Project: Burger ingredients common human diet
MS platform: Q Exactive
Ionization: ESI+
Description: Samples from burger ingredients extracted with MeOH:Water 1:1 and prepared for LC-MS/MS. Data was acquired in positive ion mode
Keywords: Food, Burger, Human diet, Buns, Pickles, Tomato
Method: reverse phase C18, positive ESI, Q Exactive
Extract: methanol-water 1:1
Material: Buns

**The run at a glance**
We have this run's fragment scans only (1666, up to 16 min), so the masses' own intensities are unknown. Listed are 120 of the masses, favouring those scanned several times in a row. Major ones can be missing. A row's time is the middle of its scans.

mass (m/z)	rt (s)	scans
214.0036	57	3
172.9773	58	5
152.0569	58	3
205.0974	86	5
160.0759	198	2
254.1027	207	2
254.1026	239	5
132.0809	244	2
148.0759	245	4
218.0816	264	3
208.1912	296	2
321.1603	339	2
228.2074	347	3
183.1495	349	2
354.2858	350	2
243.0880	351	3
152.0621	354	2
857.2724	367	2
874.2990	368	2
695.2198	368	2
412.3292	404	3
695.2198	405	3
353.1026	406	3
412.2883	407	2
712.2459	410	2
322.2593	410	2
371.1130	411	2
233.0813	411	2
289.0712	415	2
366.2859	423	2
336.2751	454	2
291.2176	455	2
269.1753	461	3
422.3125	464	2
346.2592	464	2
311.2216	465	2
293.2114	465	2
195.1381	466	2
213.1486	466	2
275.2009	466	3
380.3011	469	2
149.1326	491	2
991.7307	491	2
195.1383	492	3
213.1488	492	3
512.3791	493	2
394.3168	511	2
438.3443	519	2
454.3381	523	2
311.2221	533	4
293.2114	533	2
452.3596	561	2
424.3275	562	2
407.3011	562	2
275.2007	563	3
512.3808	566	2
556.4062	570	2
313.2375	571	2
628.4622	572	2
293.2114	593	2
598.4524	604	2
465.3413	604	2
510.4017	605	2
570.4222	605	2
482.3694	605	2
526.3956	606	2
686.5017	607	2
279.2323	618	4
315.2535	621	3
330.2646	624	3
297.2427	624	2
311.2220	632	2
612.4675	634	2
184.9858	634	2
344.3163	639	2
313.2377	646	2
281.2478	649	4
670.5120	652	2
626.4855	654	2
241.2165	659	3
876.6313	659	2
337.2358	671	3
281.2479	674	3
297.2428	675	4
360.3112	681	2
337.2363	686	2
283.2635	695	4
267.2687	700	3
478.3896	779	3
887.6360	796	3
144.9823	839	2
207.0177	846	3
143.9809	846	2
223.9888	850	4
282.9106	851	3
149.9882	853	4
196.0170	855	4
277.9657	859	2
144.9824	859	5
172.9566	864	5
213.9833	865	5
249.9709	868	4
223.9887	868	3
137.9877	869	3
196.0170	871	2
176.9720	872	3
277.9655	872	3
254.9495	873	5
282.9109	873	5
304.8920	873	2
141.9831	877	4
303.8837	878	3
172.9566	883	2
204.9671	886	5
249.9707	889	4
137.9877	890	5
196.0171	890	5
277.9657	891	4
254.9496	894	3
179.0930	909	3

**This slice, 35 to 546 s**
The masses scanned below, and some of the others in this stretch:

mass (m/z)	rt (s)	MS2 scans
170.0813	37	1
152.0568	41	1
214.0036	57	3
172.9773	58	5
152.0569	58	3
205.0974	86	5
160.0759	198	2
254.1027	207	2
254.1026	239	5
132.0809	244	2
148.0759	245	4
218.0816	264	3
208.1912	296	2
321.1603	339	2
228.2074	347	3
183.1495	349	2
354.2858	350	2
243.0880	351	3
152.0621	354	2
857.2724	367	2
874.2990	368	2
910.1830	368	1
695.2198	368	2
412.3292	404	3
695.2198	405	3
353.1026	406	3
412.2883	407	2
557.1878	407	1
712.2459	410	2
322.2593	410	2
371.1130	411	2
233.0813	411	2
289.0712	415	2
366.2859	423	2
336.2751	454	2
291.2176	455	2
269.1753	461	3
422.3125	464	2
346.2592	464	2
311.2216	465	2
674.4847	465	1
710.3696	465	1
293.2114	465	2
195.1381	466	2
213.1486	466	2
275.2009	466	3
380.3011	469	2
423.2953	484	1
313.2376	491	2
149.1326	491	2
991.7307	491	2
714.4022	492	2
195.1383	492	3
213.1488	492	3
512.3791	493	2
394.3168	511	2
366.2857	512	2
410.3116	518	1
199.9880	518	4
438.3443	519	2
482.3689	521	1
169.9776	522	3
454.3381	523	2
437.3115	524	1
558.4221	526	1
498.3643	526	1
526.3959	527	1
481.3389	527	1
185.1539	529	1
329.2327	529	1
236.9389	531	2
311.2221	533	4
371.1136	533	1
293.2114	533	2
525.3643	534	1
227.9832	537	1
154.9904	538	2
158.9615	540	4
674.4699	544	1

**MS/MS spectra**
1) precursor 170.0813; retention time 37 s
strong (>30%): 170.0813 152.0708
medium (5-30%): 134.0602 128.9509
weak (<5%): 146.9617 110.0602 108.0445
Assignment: [M+H]+ of C8H11NO3, probably pyridoxine, Cc1ncc(CO)c(CO)c1O. Confidence 0.78. Likely class: Pyridines and derivatives.
Peak assignments: 108.0445 C6H6NO+; 110.0602 C6H8NO+; 134.0602 C8H8NO+; 152.0708 C8H10NO2+; 170.0813 C8H12NO3+ precursor
Possible structures for C8H11NO3 [M+H]+ (probability): 0.78 pyridoxine, Cc1ncc(CO)c(CO)c1O; 0.22 something else

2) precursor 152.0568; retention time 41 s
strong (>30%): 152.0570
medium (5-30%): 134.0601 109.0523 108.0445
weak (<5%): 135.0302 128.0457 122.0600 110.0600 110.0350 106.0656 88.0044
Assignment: Ion formula C5H6N5O+; adduct and structure open.

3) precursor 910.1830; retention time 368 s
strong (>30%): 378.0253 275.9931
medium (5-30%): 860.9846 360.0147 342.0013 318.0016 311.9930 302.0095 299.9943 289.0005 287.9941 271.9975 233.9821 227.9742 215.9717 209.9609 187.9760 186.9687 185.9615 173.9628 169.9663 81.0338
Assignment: Low-mass fragments fit 81.0338 C5H5O+.

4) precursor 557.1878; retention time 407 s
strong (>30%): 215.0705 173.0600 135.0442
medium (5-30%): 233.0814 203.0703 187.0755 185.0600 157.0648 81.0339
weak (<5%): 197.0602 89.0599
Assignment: Best ion formula, uncertain: C25H33O14+. Confidence 0.84.
Peak assignments: 81.0339 C5H5O+; 89.0599 C4H9O2+; 135.0442 C8H7O2+; 157.0648 C11H9O+; 173.0600 C11H9O2+; 185.0600 C12H9O2+; 187.0755 C12H11O2+; 203.0703 C12H11O3+; 215.0705 C13H11O3+; 233.0814 C13H13O4+

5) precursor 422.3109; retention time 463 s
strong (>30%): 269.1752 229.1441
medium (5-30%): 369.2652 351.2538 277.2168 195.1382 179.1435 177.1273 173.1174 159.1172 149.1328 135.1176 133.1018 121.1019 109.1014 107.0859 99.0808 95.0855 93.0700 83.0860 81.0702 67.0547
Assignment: Best ion formula, uncertain: C21H44NO7+. Confidence 0.90.
Peak assignments: 67.0547 C5H7+; 81.0702 C6H9+; 83.0860 C6H11+; 93.0700 C7H9+; 95.0855 C7H11+; 99.0808 C6H11O+; 107.0859 C8H11+; 109.1014 C8H13+; 121.1019 C9H13+; 133.1018 C10H13+; 135.1176 C10H15+; 149.1328 C11H17+; 159.1172 C12H15+; 173.1174 C9H17O3+; 177.1273 C12H17O+; 179.1435 C12H19O+; 195.1382 C12H19O2+; 229.1441 C12H21O4+; 277.2168 C18H29O2+; 351.2538 C21H35O4+; 369.2652 C21H37O5+

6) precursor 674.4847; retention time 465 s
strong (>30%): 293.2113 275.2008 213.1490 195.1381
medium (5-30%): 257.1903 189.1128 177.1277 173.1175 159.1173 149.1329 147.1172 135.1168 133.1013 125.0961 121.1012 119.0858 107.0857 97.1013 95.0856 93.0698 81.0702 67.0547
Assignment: Ion C36H68NO10+, likely [M+NH4]+ of C36H64O10; structure open. Confidence 0.71.
Peak assignments: 67.0547 C5H7+; 81.0702 C6H9+; 93.0698 C7H9+; 95.0856 C7H11+; 97.1013 C7H13+; 107.0857 C8H11+; 119.0858 C9H11+; 121.1012 C9H13+; 125.0961 C8H13O+; 133.1013 C10H13+; 135.1168 C10H15+; 147.1172 C11H15+; 149.1329 C11H17+; 159.1173 C12H15+; 173.1175 C9H17O3+; 177.1277 C12H17O+; 189.1128 C9H17O4+; 195.1381 C12H19O2+; 213.1490 C12H21O3+; 257.1903 C18H25O+; 275.2008 C18H27O2+; 293.2113 C18H29O3+

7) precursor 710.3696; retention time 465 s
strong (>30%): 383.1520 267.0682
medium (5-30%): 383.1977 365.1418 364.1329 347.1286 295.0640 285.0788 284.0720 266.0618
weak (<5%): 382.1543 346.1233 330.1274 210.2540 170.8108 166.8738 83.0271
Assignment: Ranked ion formulas (unconfirmed): C35H56N3O10S+ 0.11.

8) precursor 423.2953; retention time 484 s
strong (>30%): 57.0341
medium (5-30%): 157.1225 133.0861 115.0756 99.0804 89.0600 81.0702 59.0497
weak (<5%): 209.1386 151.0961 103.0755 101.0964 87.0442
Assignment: Ion C21H43O8+, likely [M+H]+ of C21H42O8; structure open. Confidence 0.74. Likely class: Organooxygen compounds.
Peak assignments: 57.0341 C3H5O+; 59.0497 C3H7O+; 81.0702 C6H9+; 89.0600 C4H9O2+; 99.0804 C6H11O+; 115.0756 C6H11O2+; 133.0861 C6H13O3+; 151.0961 C6H15O4+; 157.1225 C9H17O2+
Possible structures for C21H42O8 [M+H]+ (probability): 0.15 C=CCOCC(C)OCC(C)OCC(C)OCC(C)OCCOCCOCCO (in silico); 0.85 something else

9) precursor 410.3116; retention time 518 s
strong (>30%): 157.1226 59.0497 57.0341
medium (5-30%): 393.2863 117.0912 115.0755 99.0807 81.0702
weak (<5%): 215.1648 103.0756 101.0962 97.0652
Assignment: Ion C20H44NO7+, likely [M+NH4]+ of C20H40O7; structure open. Confidence 0.98. Likely class: Organooxygen compounds.
Peak assignments: 57.0341 C3H5O+; 59.0497 C3H7O+; 81.0702 C6H9+; 99.0807 C6H11O+; 101.0962 C6H13O+; 115.0755 C6H11O2+; 117.0912 C6H13O2+; 157.1226 C9H17O2+; 393.2863 C20H41O7+
Possible structures for C20H40O7 [M+NH4]+ (probability): 0.05 C=COC(C)COC(C)COC(C)COC(C)COC(C)COC(C)CO; 0.04 C=COCC(C)OCC(C)OCC(C)OCC(C)OCC(C)OCC(C)O; 0.03 C=CCOCC(C)OCC(C)OCC(C)OCC(C)OCC(C)OCCO (in silico); 0.88 something else

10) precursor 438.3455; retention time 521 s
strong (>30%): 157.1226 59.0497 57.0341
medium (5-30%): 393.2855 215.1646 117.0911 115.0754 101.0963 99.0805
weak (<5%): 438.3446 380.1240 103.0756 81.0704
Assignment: Low-mass fragments fit 157.1226 C9H17O2+, 117.0911 C6H13O2+, 115.0754 C6H11O2+, 101.0963 C6H13O+, 99.0805 C6H11O+, 59.0497 C3H7O+, 57.0341 C3H5O+.

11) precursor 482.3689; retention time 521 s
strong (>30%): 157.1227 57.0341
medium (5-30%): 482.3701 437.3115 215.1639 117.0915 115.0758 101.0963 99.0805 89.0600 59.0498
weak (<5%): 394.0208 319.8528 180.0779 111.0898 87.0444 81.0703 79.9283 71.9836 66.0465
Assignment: Ion C24H52NO8+, likely [M+NH4]+ of C24H48O8; structure open. Confidence 0.86. Likely class: Organooxygen compounds.
Peak assignments: 57.0341 C3H5O+; 59.0498 C3H7O+; 81.0703 C6H9+; 87.0444 C4H7O2+; 89.0600 C4H9O2+; 99.0805 C6H11O+; 101.0963 C6H13O+; 115.0758 C6H11O2+; 117.0915 C6H13O2+; 157.1227 C9H17O2+; 215.1639 C12H23O3+; 437.3115 C22H45O8+; 482.3701 C24H52NO8+ precursor
Possible structures for C24H48O8 [M+NH4]+ (probability): 0.22 C=CCOCC(C)OCC(C)OCC(C)OCC(C)OCC(C)OCC(C)OCC(C)O (in silico); 0.78 something else

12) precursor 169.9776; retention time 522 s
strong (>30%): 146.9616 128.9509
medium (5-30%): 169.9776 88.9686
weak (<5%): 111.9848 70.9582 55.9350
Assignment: Reads as inorganic or metal-containing ion. Confidence 0.80.

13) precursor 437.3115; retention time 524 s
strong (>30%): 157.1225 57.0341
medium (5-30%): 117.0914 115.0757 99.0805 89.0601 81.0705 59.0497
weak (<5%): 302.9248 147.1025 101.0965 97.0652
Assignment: Ion C22H45O8+, likely [M+H]+ of C22H44O8; structure open. Confidence 0.82. Likely class: Organooxygen compounds.
Peak assignments: 57.0341 C3H5O+; 59.0497 C3H7O+; 81.0705 C6H9+; 89.0601 C4H9O2+; 97.0652 C6H9O+; 99.0805 C6H11O+; 115.0757 C6H11O2+; 117.0914 C6H13O2+; 157.1225 C9H17O2+
Possible structures for C22H44O8 [M+H]+ (probability): 0.17 C=CCOCC(C)OCC(C)OCC(C)OCC(C)OCC(C)OCC(O)COC (in silico); 0.83 something else

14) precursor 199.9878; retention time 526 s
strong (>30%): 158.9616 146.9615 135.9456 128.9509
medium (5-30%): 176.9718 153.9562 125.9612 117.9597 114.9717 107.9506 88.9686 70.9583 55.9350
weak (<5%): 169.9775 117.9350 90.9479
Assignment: Reads as inorganic or metal-containing ion. Confidence 0.80.

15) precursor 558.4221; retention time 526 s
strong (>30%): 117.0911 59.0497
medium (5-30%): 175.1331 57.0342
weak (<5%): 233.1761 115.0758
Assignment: [M+NH4]+ of C27H56O10, probably PPG (9), CC(O)COC(C)COC(C)COC(C)COC(C)COC(C)COC(C)COC(C)COC(C)CO. Confidence 0.88. Likely class: Organooxygen compounds.
Peak assignments: 57.0342 C3H5O+; 59.0497 C3H7O+; 117.0911 C6H13O2+; 175.1331 C9H19O3+; 233.1761 C12H25O4+
Possible structures for C27H56O10 [M+NH4]+ (probability): 0.88 PPG (9), CC(O)COC(C)COC(C)COC(C)COC(C)COC(C)COC(C)COC(C)COC(C)CO; 0.12 something else

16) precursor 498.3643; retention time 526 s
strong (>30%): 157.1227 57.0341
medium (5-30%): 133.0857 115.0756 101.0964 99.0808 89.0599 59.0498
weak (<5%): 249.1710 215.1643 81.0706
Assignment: Ion C24H52NO9+, likely [M+NH4]+ of C24H48O9; structure open. Confidence 0.85.
Peak assignments: 57.0341 C3H5O+; 59.0498 C3H7O+; 81.0706 C6H9+; 89.0599 C4H9O2+; 99.0808 C6H11O+; 101.0964 C6H13O+; 115.0756 C6H11O2+; 133.0857 C6H13O3+; 157.1227 C9H17O2+; 215.1643 C12H23O3+; 249.1710 C12H25O5+
Possible structures for C24H48O9 [M+NH4]+ (probability): 0.17 C=CCOCC(C)OCC(C)OCC(C)OCC(C)OCC(C)OCCOCCOCCO (in silico); 0.83 something else

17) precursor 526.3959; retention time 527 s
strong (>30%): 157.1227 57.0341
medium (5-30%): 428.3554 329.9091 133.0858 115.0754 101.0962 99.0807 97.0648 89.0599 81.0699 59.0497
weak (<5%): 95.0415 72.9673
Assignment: Ion C26H56NO9+, likely [M+NH4]+ of C26H52O9; structure open. Confidence 0.90. Likely class: Organooxygen compounds.
Peak assignments: 57.0341 C3H5O+; 59.0497 C3H7O+; 81.0699 C6H9+; 89.0599 C4H9O2+; 97.0648 C6H9O+; 99.0807 C6H11O+; 101.0962 C6H13O+; 115.0754 C6H11O2+; 133.0858 C6H13O3+; 157.1227 C9H17O2+

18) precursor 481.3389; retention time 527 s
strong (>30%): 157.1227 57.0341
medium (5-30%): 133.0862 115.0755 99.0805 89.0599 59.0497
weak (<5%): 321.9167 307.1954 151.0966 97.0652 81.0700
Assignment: Appears at about the same time as scan 16, and the two masses fit one molecule, C24H48O9, as [M+NH4]+ there and [M+H]+ here. The ion is then C24H49O9+.
Peak assignments: 57.0341 C3H5O+; 59.0497 C3H7O+; 81.0700 C6H9+; 89.0599 C4H9O2+; 99.0805 C6H11O+; 115.0755 C6H11O2+; 133.0862 C6H13O3+; 151.0966 C6H15O4+; 157.1227 C9H17O2+

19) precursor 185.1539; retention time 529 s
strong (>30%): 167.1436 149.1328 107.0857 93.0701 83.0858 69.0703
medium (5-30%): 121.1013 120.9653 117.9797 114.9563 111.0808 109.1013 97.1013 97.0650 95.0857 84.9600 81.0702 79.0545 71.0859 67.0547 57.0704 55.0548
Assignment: [M+H]+ of C11H20O2; probably delta-Undecalactone, CCCCCCC1CCCC(=O)O1 or a near isomer. Confidence 0.79.
Peak assignments: 55.0548 C4H7+; 57.0704 C4H9+; 67.0547 C5H7+; 69.0703 C5H9+; 71.0859 C5H11+; 79.0545 C6H7+; 81.0702 C6H9+; 83.0858 C6H11+; 93.0701 C7H9+; 95.0857 C7H11+; 97.0650 C6H9O+; 97.1013 C7H13+; 107.0857 C8H11+; 109.1013 C8H13+; 111.0808 C7H11O+; 121.1013 C9H13+; 149.1328 C11H17+; 167.1436 C11H19O+
Possible structures (probability): 0.31 delta-Undecalactone, CCCCCCC1CCCC(=O)O1 as [M+H]+; 0.06 11-hydroxyundecanoic acid, O=C(O)CCCCCCCCCCO as [M+H-H2O]+; 0.04 CCCCCCC1(C)CCC(=O)O1 as [M+H]+; 0.59 something else

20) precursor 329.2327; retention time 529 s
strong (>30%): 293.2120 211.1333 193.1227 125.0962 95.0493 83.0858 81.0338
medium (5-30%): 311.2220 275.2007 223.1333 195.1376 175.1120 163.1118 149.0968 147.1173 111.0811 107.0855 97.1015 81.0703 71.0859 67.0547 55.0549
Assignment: Tentatively the lipid FA 18:2;O3 (C18H32O5, [M+H]+). Confidence 0.50.
Peak assignments: 55.0549 C4H7+; 67.0547 C5H7+; 71.0859 C5H11+; 81.0338 C5H5O+; 81.0703 C6H9+; 83.0858 C6H11+; 95.0493 C6H7O+; 97.1015 C7H13+; 107.0855 C8H11+; 111.0811 C7H11O+; 125.0962 C8H13O+; 147.1173 C11H15+; 149.0968 C10H13O+; 163.1118 C11H15O+; 175.1120 C12H15O+; 195.1376 C12H19O2+; 211.1333 C12H19O3+; 275.2007 C18H27O2+; 293.2120 C18H29O3+; 311.2220 C18H31O4+

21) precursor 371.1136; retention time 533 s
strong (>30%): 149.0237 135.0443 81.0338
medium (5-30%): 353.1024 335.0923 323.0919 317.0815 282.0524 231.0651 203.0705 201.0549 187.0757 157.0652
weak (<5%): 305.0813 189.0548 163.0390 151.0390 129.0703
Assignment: Ion C20H19O7+, likely [M+H]+ of C20H18O7; structure open. Confidence 0.93. Likely class: Furanoid lignans.
Peak assignments: 81.0338 C5H5O+; 129.0703 C10H9+; 135.0443 C8H7O2+; 149.0237 C8H5O3+; 157.0652 C11H9O+; 187.0757 C12H11O2+; 189.0548 C11H9O3+; 201.0549 C12H9O3+; 203.0705 C12H11O3+; 231.0651 C13H11O4+; 305.0813 C19H13O4+; 317.0815 C20H13O4+; 323.0919 C19H15O5+; 335.0923 C20H15O5+; 353.1024 C20H17O6+
Possible structures for C20H18O7 [M+H]+ (probability): 0.15 Sesaminone, O=C(c1ccc2c(c1)OCO2)C1COC(c2ccc3c(c2)OCO3)C1CO; 0.09 4-Hydroxysesamin, OC1OC(c2ccc3c(c2)OCO3)C2COC(c3ccc4c(c3)OCO4)C12; 0.07 paulownin, OC12COC(c3ccc4c(c3)OCO4)C1COC2c1ccc2c(c1)OCO2; 0.03 OC1OCC2C(c3ccc4c(c3)OCO4)OC(c3ccc4c(c3)OCO4)C12; 0.03 OC1(c2ccc3c(c2)OCO3)OCC2C(c3ccc4c(c3)OCO4)OCC21 (in silico); 0.63 something else

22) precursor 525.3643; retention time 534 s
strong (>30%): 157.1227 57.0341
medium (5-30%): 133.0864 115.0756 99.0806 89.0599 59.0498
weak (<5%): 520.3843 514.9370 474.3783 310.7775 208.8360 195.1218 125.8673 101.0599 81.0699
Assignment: Ion formula C26H53O10+; adduct and structure open. This ion alone may not settle the call. Confidence 0.94.
Peak assignments: 57.0341 C3H5O+; 59.0498 C3H7O+; 81.0699 C6H9+; 89.0599 C4H9O2+; 99.0806 C6H11O+; 115.0756 C6H11O2+; 133.0864 C6H13O3+; 157.1227 C9H17O2+

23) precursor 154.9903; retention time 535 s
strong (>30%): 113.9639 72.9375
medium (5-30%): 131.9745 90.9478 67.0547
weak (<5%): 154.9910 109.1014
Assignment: Reads as inorganic or metal-containing ion. Confidence 0.80.

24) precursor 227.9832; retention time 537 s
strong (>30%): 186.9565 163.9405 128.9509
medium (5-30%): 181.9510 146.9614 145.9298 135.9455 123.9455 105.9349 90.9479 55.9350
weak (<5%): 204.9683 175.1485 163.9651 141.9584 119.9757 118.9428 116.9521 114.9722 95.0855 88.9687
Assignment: Reads as inorganic or metal-containing ion. Confidence 0.80.

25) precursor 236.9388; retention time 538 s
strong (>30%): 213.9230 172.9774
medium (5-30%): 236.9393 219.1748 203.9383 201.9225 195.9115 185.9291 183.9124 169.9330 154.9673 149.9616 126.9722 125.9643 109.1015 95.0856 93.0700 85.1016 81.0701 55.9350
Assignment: Reads as inorganic or metal-containing ion. Confidence 0.80.

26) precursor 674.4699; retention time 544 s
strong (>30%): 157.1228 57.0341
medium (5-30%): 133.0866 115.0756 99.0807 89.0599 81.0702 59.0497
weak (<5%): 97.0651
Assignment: Best ion formula, uncertain: C32H68NO13+. The call may need more than this one scan. Confidence 0.73.
Peak assignments: 57.0341 C3H5O+; 59.0497 C3H7O+; 81.0702 C6H9+; 89.0599 C4H9O2+; 97.0651 C6H9O+; 99.0807 C6H11O+; 115.0756 C6H11O2+; 133.0866 C6H13O3+; 157.1228 C9H17O2+
Possible structures for C32H64O13 [M+NH4]+ (probability): 0.47 CCCCCCCCCC(=O)OCCOCCOCCOCCOCCOCCOCCOCCOCCOCCOCCO; 0.53 something else

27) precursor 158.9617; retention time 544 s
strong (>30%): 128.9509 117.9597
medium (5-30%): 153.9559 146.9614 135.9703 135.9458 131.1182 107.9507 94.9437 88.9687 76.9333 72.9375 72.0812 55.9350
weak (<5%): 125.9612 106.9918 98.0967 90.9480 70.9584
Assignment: Reads as salt cluster ion. Confidence 0.80.

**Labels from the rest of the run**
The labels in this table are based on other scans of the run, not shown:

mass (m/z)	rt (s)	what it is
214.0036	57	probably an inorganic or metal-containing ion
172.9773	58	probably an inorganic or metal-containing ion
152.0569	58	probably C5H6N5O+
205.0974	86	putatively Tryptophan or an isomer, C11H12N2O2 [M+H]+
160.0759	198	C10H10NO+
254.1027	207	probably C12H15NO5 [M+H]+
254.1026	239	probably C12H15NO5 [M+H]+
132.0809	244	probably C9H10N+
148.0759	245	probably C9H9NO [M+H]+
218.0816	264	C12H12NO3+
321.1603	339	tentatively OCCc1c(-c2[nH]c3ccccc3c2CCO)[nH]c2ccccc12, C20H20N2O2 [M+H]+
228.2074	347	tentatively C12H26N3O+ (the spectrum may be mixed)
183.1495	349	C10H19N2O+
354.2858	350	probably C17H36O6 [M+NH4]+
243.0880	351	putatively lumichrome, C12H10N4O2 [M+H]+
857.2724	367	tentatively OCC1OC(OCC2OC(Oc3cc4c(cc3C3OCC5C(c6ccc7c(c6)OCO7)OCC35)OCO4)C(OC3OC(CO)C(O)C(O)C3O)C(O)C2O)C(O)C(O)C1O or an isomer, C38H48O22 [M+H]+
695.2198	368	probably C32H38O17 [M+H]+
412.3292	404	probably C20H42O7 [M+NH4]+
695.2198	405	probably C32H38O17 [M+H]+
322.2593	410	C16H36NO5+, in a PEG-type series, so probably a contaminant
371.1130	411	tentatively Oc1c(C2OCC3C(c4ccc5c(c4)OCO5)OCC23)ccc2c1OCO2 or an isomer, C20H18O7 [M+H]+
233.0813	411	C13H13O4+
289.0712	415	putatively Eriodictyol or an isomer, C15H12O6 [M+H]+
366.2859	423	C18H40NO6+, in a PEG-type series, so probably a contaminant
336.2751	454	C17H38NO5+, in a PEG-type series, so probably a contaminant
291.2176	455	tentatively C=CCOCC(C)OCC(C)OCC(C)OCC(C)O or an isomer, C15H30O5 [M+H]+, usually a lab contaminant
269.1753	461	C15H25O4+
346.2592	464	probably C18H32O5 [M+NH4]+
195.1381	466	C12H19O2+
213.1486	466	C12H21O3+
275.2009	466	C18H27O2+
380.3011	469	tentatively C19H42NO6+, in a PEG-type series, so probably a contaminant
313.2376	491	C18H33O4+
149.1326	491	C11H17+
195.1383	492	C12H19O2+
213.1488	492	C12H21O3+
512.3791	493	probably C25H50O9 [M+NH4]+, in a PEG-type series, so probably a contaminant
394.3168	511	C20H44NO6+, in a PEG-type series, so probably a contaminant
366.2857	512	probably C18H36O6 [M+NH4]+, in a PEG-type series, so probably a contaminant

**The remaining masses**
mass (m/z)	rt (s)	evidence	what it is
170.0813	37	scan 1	likely pyridoxine, C8H11NO3 [M+H]+
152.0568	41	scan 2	probably C5H6N5O+
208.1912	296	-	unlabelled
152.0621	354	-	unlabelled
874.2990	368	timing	probably [M+NH4]+ of the molecule that gives 857.2724 (C38H48O22)
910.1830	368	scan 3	unlabelled
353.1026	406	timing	probably [M+H-H2O]+ of the molecule that gives 371.1130 (C20H18O7)
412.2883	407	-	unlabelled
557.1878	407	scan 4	tentatively C25H33O14+
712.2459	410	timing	probably [M+NH4]+ of the molecule that gives 695.2198 (C32H38O17)
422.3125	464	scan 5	tentatively C21H44NO7+
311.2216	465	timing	probably [M+H-H2O]+ of the molecule that gives 346.2592 (C18H32O5)
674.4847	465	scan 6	probably C36H64O10 [M+NH4]+
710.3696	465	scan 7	unlabelled
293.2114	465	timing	probably [M+H-2H2O]+ of the molecule that gives 346.2592 (C18H32O5)
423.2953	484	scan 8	probably C21H42O8 [M+H]+
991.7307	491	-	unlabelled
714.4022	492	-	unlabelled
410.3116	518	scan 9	probably C20H40O7 [M+NH4]+, in a PEG-type series, so probably a contaminant
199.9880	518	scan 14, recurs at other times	probably an inorganic or metal-containing ion (perhaps background, or a peak's tail)
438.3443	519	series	likely a PEG-type polymer or detergent, in a series 44.026 Da apart in neutral mass
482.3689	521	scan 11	probably C24H48O8 [M+NH4]+, in a PEG-type series, so probably a contaminant
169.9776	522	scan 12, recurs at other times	probably an inorganic or metal-containing ion (perhaps background, or a peak's tail)
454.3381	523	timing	probably [M+NH4]+ of the molecule that gives 437.3115 (C22H44O8), in a PEG-type series, so probably a contaminant
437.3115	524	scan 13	probably C22H44O8 [M+H]+, in a PEG-type series, so probably a contaminant
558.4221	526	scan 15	likely PPG (9), C27H56O10 [M+NH4]+, usually a lab contaminant
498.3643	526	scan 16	probably C24H48O9 [M+NH4]+, in a PEG-type series, so probably a contaminant
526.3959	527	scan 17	probably C26H52O9 [M+NH4]+, in a PEG-type series, so probably a contaminant
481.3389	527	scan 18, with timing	probably [M+H]+ of the molecule that gives 498.3643 (C24H48O9), in a PEG-type series, so probably a contaminant
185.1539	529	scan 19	likely delta-Undecalactone or an isomer, C11H20O2 [M+H]+
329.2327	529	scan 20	tentatively FA 18:2;O3, C18H32O5 [M+H]+
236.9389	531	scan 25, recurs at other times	probably an inorganic or metal-containing ion (perhaps background, or a peak's tail)
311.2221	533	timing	probably [M+H-H2O]+ of the molecule that gives 329.2327 (tentatively FA 18:2;O3)
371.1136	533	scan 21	probably C20H18O7 [M+H]+
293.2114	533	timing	probably [M+H-2H2O]+ of the molecule that gives 329.2327 (tentatively FA 18:2;O3)
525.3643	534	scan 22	probably C26H53O10+, in a PEG-type series, so probably a contaminant
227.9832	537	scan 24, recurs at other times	probably an inorganic or metal-containing ion (perhaps background, or a peak's tail)
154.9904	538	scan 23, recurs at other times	probably an inorganic or metal-containing ion (perhaps background, or a peak's tail)
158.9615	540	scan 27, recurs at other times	probably a salt cluster ion (perhaps background, or a peak's tail)
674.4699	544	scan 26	tentatively C32H68NO13+, in a PEG-type series, so probably a contaminant

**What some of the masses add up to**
- At 367 s, 2 masses probably come from one molecule, tentatively OCC1OC(OCC2OC(Oc3cc4c(cc3C3OCC5C(c6ccc7c(c6)OCO7)OCC35)OCO4)C(OC3OC(CO)C(O)C(O)C3O)C(O)C2O)C(O)C(O)C1O or an isomer (C38H48O22): 857.2724 [M+H]+ and 874.2990 [M+NH4]+.
- At 405 s, 2 masses probably come from one molecule, C32H38O17: 695.2198 [M+H]+ and 712.2459 [M+NH4]+.
- At 411 s, 2 masses probably come from one molecule, tentatively Oc1c(C2OCC3C(c4ccc5c(c4)OCO5)OCC23)ccc2c1OCO2 or an isomer (C20H18O7): 371.1130 [M+H]+ and 353.1026 [M+H-H2O]+.
- At 464 s, 3 masses probably come from one molecule, C18H32O5: 346.2592 [M+NH4]+, 311.2216 [M+H-H2O]+ and 293.2114 [M+H-2H2O]+.
- At 524 s, 2 masses probably come from one molecule, C22H44O8, in a PEG-type series, so probably a contaminant: 437.3115 [M+H]+ and 454.3381 [M+NH4]+.
- At 526 s, 2 masses probably come from one molecule, C24H48O9, in a PEG-type series, so probably a contaminant: 498.3643 [M+NH4]+ and 481.3389 [M+H]+.
- At 529 s, 3 masses probably come from one molecule, tentatively FA 18:2;O3 (C18H32O5): 329.2327 [M+H]+, 311.2221 [M+H-H2O]+ and 293.2114 [M+H-2H2O]+.